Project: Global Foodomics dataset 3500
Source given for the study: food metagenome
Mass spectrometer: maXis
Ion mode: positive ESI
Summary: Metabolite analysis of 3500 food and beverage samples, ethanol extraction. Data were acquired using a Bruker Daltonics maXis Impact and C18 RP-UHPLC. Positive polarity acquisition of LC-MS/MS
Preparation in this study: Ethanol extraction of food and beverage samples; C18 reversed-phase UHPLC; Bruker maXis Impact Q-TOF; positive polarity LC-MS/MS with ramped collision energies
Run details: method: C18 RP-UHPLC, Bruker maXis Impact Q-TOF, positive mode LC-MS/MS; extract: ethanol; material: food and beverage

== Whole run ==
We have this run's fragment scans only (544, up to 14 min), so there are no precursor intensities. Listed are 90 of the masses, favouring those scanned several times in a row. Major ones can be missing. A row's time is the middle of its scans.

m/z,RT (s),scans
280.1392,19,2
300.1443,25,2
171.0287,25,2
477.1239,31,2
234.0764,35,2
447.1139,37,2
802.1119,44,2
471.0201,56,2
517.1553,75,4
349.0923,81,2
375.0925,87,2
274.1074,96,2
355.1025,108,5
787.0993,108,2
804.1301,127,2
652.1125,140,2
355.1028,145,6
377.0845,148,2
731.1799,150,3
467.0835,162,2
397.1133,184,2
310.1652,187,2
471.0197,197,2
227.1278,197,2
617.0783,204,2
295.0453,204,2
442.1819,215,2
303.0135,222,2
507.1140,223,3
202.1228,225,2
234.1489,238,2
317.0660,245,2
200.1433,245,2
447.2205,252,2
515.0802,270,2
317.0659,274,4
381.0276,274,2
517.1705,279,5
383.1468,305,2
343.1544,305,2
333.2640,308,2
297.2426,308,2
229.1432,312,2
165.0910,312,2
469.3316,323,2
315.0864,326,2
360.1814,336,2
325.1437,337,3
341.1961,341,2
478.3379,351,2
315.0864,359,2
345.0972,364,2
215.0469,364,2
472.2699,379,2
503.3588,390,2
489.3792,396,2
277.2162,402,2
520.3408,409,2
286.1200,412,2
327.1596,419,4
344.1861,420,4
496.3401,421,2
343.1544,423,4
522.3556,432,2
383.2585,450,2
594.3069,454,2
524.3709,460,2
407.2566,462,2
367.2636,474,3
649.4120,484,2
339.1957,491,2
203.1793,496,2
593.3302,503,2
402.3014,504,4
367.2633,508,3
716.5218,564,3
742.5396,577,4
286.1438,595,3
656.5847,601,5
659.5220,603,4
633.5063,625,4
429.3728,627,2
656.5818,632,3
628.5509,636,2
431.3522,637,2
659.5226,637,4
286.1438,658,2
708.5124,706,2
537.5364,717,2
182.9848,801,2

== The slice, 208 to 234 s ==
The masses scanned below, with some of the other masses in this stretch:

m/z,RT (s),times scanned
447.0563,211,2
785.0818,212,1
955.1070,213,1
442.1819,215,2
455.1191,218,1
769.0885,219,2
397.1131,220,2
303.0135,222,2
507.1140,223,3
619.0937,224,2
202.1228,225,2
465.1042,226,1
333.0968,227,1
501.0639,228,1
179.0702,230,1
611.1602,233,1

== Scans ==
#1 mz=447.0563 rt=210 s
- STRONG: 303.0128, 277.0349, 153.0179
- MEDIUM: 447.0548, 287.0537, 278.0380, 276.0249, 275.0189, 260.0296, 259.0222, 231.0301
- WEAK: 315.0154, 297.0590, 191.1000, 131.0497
The ion is C20H15O12+. Likely class: Tannins.
Peak formulas, by exact mass: 131.0497 C9H7O+; 153.0179 C7H5O4+; 275.0189 C13H7O7+ loss of C7H8O5; 277.0349 C13H9O7+ loss of C7H6O5; 287.0537 C15H11O6+ loss of C5H4O6; 447.0548 C20H15O12+ precursor

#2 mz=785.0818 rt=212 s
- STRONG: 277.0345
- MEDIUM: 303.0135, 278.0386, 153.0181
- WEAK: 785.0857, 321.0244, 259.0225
Likely formula C34H24O22 ([M+H]+, ion C34H25O22+). Likely class: Tannins.
Peak formulas, by exact mass: 153.0181 C7H5O4+; 277.0345 C13H9O7+; 785.0857 C34H25O22+ precursor

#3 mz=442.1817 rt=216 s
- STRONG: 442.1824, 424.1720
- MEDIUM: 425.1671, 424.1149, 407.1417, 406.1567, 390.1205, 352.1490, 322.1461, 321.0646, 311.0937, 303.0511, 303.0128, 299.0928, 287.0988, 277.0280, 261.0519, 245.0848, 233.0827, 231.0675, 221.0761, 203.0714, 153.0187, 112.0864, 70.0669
Losses from the precursor: H2O to 424.1720. By mass alone: 112.0864 C5H10N3+.

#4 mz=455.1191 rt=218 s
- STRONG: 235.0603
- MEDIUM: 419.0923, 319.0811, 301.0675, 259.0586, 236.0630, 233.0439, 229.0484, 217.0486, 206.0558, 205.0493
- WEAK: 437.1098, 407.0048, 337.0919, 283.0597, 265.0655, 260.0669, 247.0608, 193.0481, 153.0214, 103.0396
Likely formula C20H22O12 ([M+H]+, ion C20H23O12+).
Peak formulas, by exact mass: 205.0493 C11H9O4+; 217.0486 C12H9O4+; 233.0439 C12H9O5+; 235.0603 C12H11O5+; 247.0608 C13H11O5+; 319.0811 C16H15O7+ loss of C4H8O5

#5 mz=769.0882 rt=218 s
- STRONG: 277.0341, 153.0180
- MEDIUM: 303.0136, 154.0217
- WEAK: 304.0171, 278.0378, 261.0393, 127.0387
The ion is C34H25O21+.
Peak formulas, by exact mass: 153.0180 C7H5O4+; 277.0341 C13H9O7+

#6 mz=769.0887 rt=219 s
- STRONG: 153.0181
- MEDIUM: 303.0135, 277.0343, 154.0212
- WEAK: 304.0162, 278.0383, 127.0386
The ion is C34H25O21+. Likely class: Tannins.
Peak formulas, by exact mass: 153.0181 C7H5O4+; 277.0343 C13H9O7+

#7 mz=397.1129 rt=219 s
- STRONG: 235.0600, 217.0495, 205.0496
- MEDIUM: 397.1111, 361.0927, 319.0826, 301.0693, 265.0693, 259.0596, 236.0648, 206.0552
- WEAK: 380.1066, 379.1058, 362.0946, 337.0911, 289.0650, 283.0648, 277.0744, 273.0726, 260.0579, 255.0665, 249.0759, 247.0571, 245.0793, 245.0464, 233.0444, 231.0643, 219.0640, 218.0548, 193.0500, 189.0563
Likely formula C18H20O10 ([M+H]+, ion C18H21O10+).
Chance of each structure for C18H20O10 [M+H]+: CC(=O)OCC1OC(c2c(O)cc(O)c3c(=O)cc(C)oc23)C(O)C(O)C1O 0.15; other 0.85
Peak formulas, by exact mass: 193.0500 C10H9O4+; 205.0496 C11H9O4+ loss of C7H12O6; 217.0495 C12H9O4+ loss of C6H12O6; 235.0600 C12H11O5+ loss of C6H10O5; 259.0596 C14H11O5+ loss of C4H10O5; 301.0693 C16H13O6+; 361.0927 C18H17O8+ loss of 2 H2O; 397.1111 C18H21O10+ precursor

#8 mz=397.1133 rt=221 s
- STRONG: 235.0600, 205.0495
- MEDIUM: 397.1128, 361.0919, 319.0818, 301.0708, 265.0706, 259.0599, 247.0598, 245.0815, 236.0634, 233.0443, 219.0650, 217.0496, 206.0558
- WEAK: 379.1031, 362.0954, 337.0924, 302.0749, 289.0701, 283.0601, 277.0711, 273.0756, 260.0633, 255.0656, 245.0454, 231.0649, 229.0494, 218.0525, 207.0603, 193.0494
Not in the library, but it fragments like Isobiflorin (Cc1cc(=O)c2c(O)cc(O)c(C3OC(CO)C(O)C(O)C3O)c2o1) offset by +42.0106 = +C2H2O. Ion C18H21O10+, neutral C18H20O10. Treat the relationship as a lead only.
Peak formulas, by exact mass: 193.0494 C10H9O4+; 205.0495 C11H9O4+ loss of C7H12O6; 217.0496 C12H9O4+ loss of C6H12O6; 219.0650 C12H11O4+ loss of C6H10O6; 231.0649 C13H11O4+ loss of C5H10O6; 233.0443 C12H9O5+ loss of C6H12O5; 235.0600 C12H11O5+ loss of C6H10O5; 245.0815 C14H13O4+ loss of C4H8O6; 247.0598 C13H11O5+ loss of C5H10O5; 259.0599 C14H11O5+ loss of C4H10O5; 265.0706 C13H13O6+ loss of C5H8O4; 273.0756 C15H13O5+ loss of C3H8O5; 277.0711 C14H13O6+ loss of C4H8O4; 289.0701 C15H13O6+ loss of C3H8O4; 301.0708 C16H13O6+; 319.0818 C16H15O7+ loss of C2H6O3; 337.0924 C16H17O8+ loss of C2H4O2; 361.0919 C18H17O8+ loss of 2 H2O; 379.1031 C18H19O9+ loss of H2O; 397.1128 C18H21O10+ precursor

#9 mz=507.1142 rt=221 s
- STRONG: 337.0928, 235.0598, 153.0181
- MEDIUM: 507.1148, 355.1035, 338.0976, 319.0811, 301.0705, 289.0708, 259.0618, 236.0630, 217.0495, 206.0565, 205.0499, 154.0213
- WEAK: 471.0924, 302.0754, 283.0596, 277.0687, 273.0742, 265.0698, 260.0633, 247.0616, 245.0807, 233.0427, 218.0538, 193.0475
[M+H]+ of C23H22O13; a weak lead is Cc1cc(=O)c2c(O)cc(O)c(C3OC(CO)C(O)C(O)C3OC(=O)c3cc(O)c(O)c(O)c3)c2o1 or something close to it.
Chance of each structure for C23H22O13 [M+H]+: Cc1cc(=O)c2c(O)cc(O)c(C3OC(CO)C(O)C(O)C3OC(=O)c3cc(O)c(O)c(O)c3)c2o1 0.16; Cc1cc(=O)c2c(O)cc(O)c(C3OC(COC(=O)c4cc(O)c(O)c(O)c4)C(O)C(O)C3O)c2o1 0.07; Cc1cc(=O)c2c(O)c(C3OC(CO)C(O)C(O)C3OC(=O)c3cc(O)c(O)c(O)c3)c(O)cc2o1 0.05; other 0.72
Peak formulas, by exact mass: 153.0181 C7H5O4+; 205.0499 C11H9O4+; 217.0495 C12H9O4+; 235.0598 C12H11O5+; 265.0698 C13H13O6+; 283.0596 C16H11O5+; 289.0708 C15H13O6+; 301.0705 C16H13O6+; 319.0811 C16H15O7+ loss of C7H8O6; 337.0928 C16H17O8+ loss of C7H6O5; 355.1035 C16H19O9+ loss of C7H4O4; 507.1148 C23H23O13+ precursor

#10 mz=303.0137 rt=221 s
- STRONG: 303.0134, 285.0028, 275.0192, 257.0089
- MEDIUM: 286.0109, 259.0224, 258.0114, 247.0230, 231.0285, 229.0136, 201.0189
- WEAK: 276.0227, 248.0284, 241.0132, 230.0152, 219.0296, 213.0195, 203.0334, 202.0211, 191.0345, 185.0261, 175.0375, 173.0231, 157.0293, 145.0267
Level 2: Ellagic acid | C14H6O8 | [M+H]+ | O=c1oc2c(O)c(O)cc3c(=O)oc4c(O)c(O)cc1c4c23. Class: Phenylpropanoids and polyketides / Tannins.
Peak formulas, by exact mass: 203.0334 C11H7O4+ loss of C3O4; 219.0296 C11H7O5+ loss of C3O3; 231.0285 C12H7O5+ loss of C2O3; 247.0230 C12H7O6+ loss of C2O2; 275.0192 C13H7O7+ loss of CO; 303.0134 C14H7O8+ precursor

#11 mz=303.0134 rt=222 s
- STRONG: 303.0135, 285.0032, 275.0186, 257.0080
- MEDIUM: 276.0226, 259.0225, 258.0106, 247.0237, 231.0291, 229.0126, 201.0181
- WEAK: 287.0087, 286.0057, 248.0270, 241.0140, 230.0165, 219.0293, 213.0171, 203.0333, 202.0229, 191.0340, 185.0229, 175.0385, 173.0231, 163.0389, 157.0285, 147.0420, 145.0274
Level 2: Ellagic acid | C14H6O8 | [M+H]+ | O=c1oc2c(O)c(O)cc3c(=O)oc4c(O)c(O)cc1c4c23.
Peak formulas, by exact mass: 203.0333 C11H7O4+ loss of C3O4; 219.0293 C11H7O5+ loss of C3O3; 231.0291 C12H7O5+ loss of C2O3; 247.0237 C12H7O6+ loss of C2O2; 259.0225 C13H7O6+ loss of CO2; 275.0186 C13H7O7+ loss of CO; 303.0135 C14H7O8+ precursor

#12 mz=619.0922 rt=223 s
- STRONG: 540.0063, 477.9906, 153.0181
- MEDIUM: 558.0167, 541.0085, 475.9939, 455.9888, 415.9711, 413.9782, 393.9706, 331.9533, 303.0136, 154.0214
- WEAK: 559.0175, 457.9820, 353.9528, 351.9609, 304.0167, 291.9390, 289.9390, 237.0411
Likely inorganic or metal-containing ion. This scan alone may not settle the call.

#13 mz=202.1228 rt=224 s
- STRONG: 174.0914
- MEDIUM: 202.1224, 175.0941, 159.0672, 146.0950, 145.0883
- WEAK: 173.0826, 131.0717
Likely formula C13H15NO ([M+H]+, ion C13H16NO+). Likely class: Quinolines and derivatives.
Chance of each structure for C13H15NO [M+H]+: 6-ethoxy-2,4-dimethylquinoline, CCOc1ccc2nc(C)cc(C)c2c1 0.53; other 0.47
Peak formulas, by exact mass: 145.0883 C10H11N+•; 174.0914 C11H12NO+ loss of C2H4; 202.1224 C13H16NO+ precursor

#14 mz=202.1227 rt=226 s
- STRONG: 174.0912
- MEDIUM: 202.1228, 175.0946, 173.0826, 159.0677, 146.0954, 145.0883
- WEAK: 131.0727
Likely formula C13H15NO ([M+H]+, ion C13H16NO+). Likely class: Quinolines and derivatives.
Chance of each structure for C13H15NO [M+H]+: 6-ethoxy-2,4-dimethylquinoline, CCOc1ccc2nc(C)cc(C)c2c1 0.53; other 0.47
Peak formulas, by exact mass: 145.0883 C10H11N+•; 146.0954 C10H12N+ loss of C3H4O; 174.0912 C11H12NO+ loss of C2H4; 202.1228 C13H16NO+ precursor

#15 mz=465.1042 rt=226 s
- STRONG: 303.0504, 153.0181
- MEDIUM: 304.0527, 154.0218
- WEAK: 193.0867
The ion is C21H21O12+. Likely class: Flavonoids.
Peak formulas, by exact mass: 153.0181 C7H5O4+; 193.0867 C11H13O3+; 303.0504 C15H11O7+ loss of C6H10O5

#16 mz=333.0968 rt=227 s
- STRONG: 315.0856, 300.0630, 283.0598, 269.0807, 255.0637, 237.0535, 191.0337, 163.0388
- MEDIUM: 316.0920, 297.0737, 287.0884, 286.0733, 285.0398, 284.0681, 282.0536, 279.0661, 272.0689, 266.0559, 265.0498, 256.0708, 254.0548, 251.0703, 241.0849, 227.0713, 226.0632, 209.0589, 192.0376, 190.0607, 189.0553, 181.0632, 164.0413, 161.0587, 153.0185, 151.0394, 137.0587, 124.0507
Likely formula C17H16O7 ([M+H]+, ion C17H17O7+).
Peak formulas, by exact mass: 137.0587 C8H9O2+ loss of C9H8O5; 151.0394 C8H7O3+ loss of C9H10O4; 153.0185 C7H5O4+ loss of C10H12O3; 161.0587 C10H9O2+ loss of C7H8O5; 163.0388 C9H7O3+ loss of C8H10O4; 189.0553 C11H9O3+ loss of C6H8O4; 191.0337 C10H7O4+ loss of C7H10O3; 209.0589 C14H9O2+ loss of C3H8O5; 241.0849 C15H13O3+ loss of C2H4O4; 251.0703 C16H11O3+; 265.0498 C16H9O4+; 269.0807 C16H13O4+ loss of CH2O2 + H2O; 272.0689 C15H12O5+•; 279.0661 C17H11O4+ loss of 3 H2O; 283.0598 C16H11O5+; 284.0681 C16H12O5+•; 285.0398 C15H9O6+; 300.0630 C16H12O6+•; 315.0856 C17H15O6+ loss of H2O

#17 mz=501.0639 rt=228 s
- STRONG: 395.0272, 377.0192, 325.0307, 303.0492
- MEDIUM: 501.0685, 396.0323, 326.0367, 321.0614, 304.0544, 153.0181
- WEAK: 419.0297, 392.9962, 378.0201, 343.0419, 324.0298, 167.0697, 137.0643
[M+Na]+ of C21H18O13; a weak lead is Quercetin-3-O-glucuronide, O=C(O)C1OC(Oc2c(-c3ccc(O)c(O)c3)oc3cc(O)cc(O)c3c2=O)C(O)C(O)C1O or something close to it. Likely class: Flavonoids.
Chance of each structure for C21H18O13 [M+Na]+: Quercetin-3-O-glucuronide, O=C(O)C1OC(Oc2c(-c3ccc(O)c(O)c3)oc3cc(O)cc(O)c3c2=O)C(O)C(O)C1O 0.29; Hypolaetin 8-glucuronide, O=C(O)C1OC(Oc2c(O)cc(O)c3c(=O)cc(-c4ccc(O)c(O)c4)oc23)C(O)C(O)C1O 0.07; O=C(O)C1OC(Oc2cc3oc(-c4ccc(O)c(O)c4)cc(=O)c3c(O)c2O)C(O)C(O)C1O 0.05; other 0.59
Peak formulas, by exact mass: 153.0181 C7H5O4+; 167.0697 C9H11O3+; 303.0492 C15H11O7+ loss of C6H7NaO6; 321.0614 C15H13O8+ loss of C6H5NaO5; 325.0307 C15H10NaO7+ loss of C6H8O6; 343.0419 C15H12NaO8+ loss of C6H6O5; 501.0685 C21H18NaO13+ precursor

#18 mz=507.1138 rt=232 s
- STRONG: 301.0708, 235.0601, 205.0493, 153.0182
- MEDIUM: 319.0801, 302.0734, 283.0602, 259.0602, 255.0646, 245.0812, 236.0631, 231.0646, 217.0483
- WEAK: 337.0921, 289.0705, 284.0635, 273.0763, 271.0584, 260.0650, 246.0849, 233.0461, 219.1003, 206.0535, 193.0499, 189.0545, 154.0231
Likely formula C23H22O13 ([M+H]+, ion C23H23O13+). Likely class: Organooxygen compounds.
Chance of each structure for C23H22O13 [M+H]+: Cc1cc(=O)c2c(O)cc(O)c(C3OC(COC(=O)c4cc(O)c(O)c(O)c4)C(O)C(O)C3O)c2o1 0.15; Cc1cc(=O)c2c(O)c(C3OC(COC(=O)c4cc(O)c(O)c(O)c4)C(O)C(O)C3O)c(O)cc2o1 (in silico) 0.04; other 0.81
Peak formulas, by exact mass: 153.0182 C7H5O4+; 205.0493 C11H9O4+; 231.0646 C13H11O4+; 235.0601 C12H11O5+; 245.0812 C14H13O4+; 255.0646 C15H11O4+; 259.0602 C14H11O5+; 283.0602 C16H11O5+; 301.0708 C16H13O6+; 319.0801 C16H15O7+ loss of C7H8O6; 337.0921 C16H17O8+ loss of C7H6O5

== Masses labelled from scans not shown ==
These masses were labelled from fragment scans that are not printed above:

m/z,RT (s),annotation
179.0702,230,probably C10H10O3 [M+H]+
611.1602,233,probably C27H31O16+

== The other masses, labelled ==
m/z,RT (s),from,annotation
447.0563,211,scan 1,C20H15O12+
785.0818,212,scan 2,probably C34H24O22 [M+H]+
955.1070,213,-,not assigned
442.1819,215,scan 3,not assigned
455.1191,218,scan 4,probably C20H22O12 [M+H]+
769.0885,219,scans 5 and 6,C34H25O21+
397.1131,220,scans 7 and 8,probably C18H20O10 [M+H]+
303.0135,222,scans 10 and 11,"putatively Ellagic acid, C14H6O8 [M+H]+"
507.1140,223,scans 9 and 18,"tentatively Cc1cc(=O)c2c(O)cc(O)c(C3OC(CO)C(O)C(O)C3OC(=O)c3cc(O)c(O)c(O)c3)c2o1 or an isomer, C23H22O13 [M+H]+"
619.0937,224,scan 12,probably an inorganic or metal-containing ion
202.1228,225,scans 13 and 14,probably C13H15NO [M+H]+
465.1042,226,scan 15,C21H21O12+
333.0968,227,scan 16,probably C17H16O7 [M+H]+
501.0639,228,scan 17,"tentatively Quercetin-3-O-glucuronide or an isomer, C21H18O13 [M+Na]+"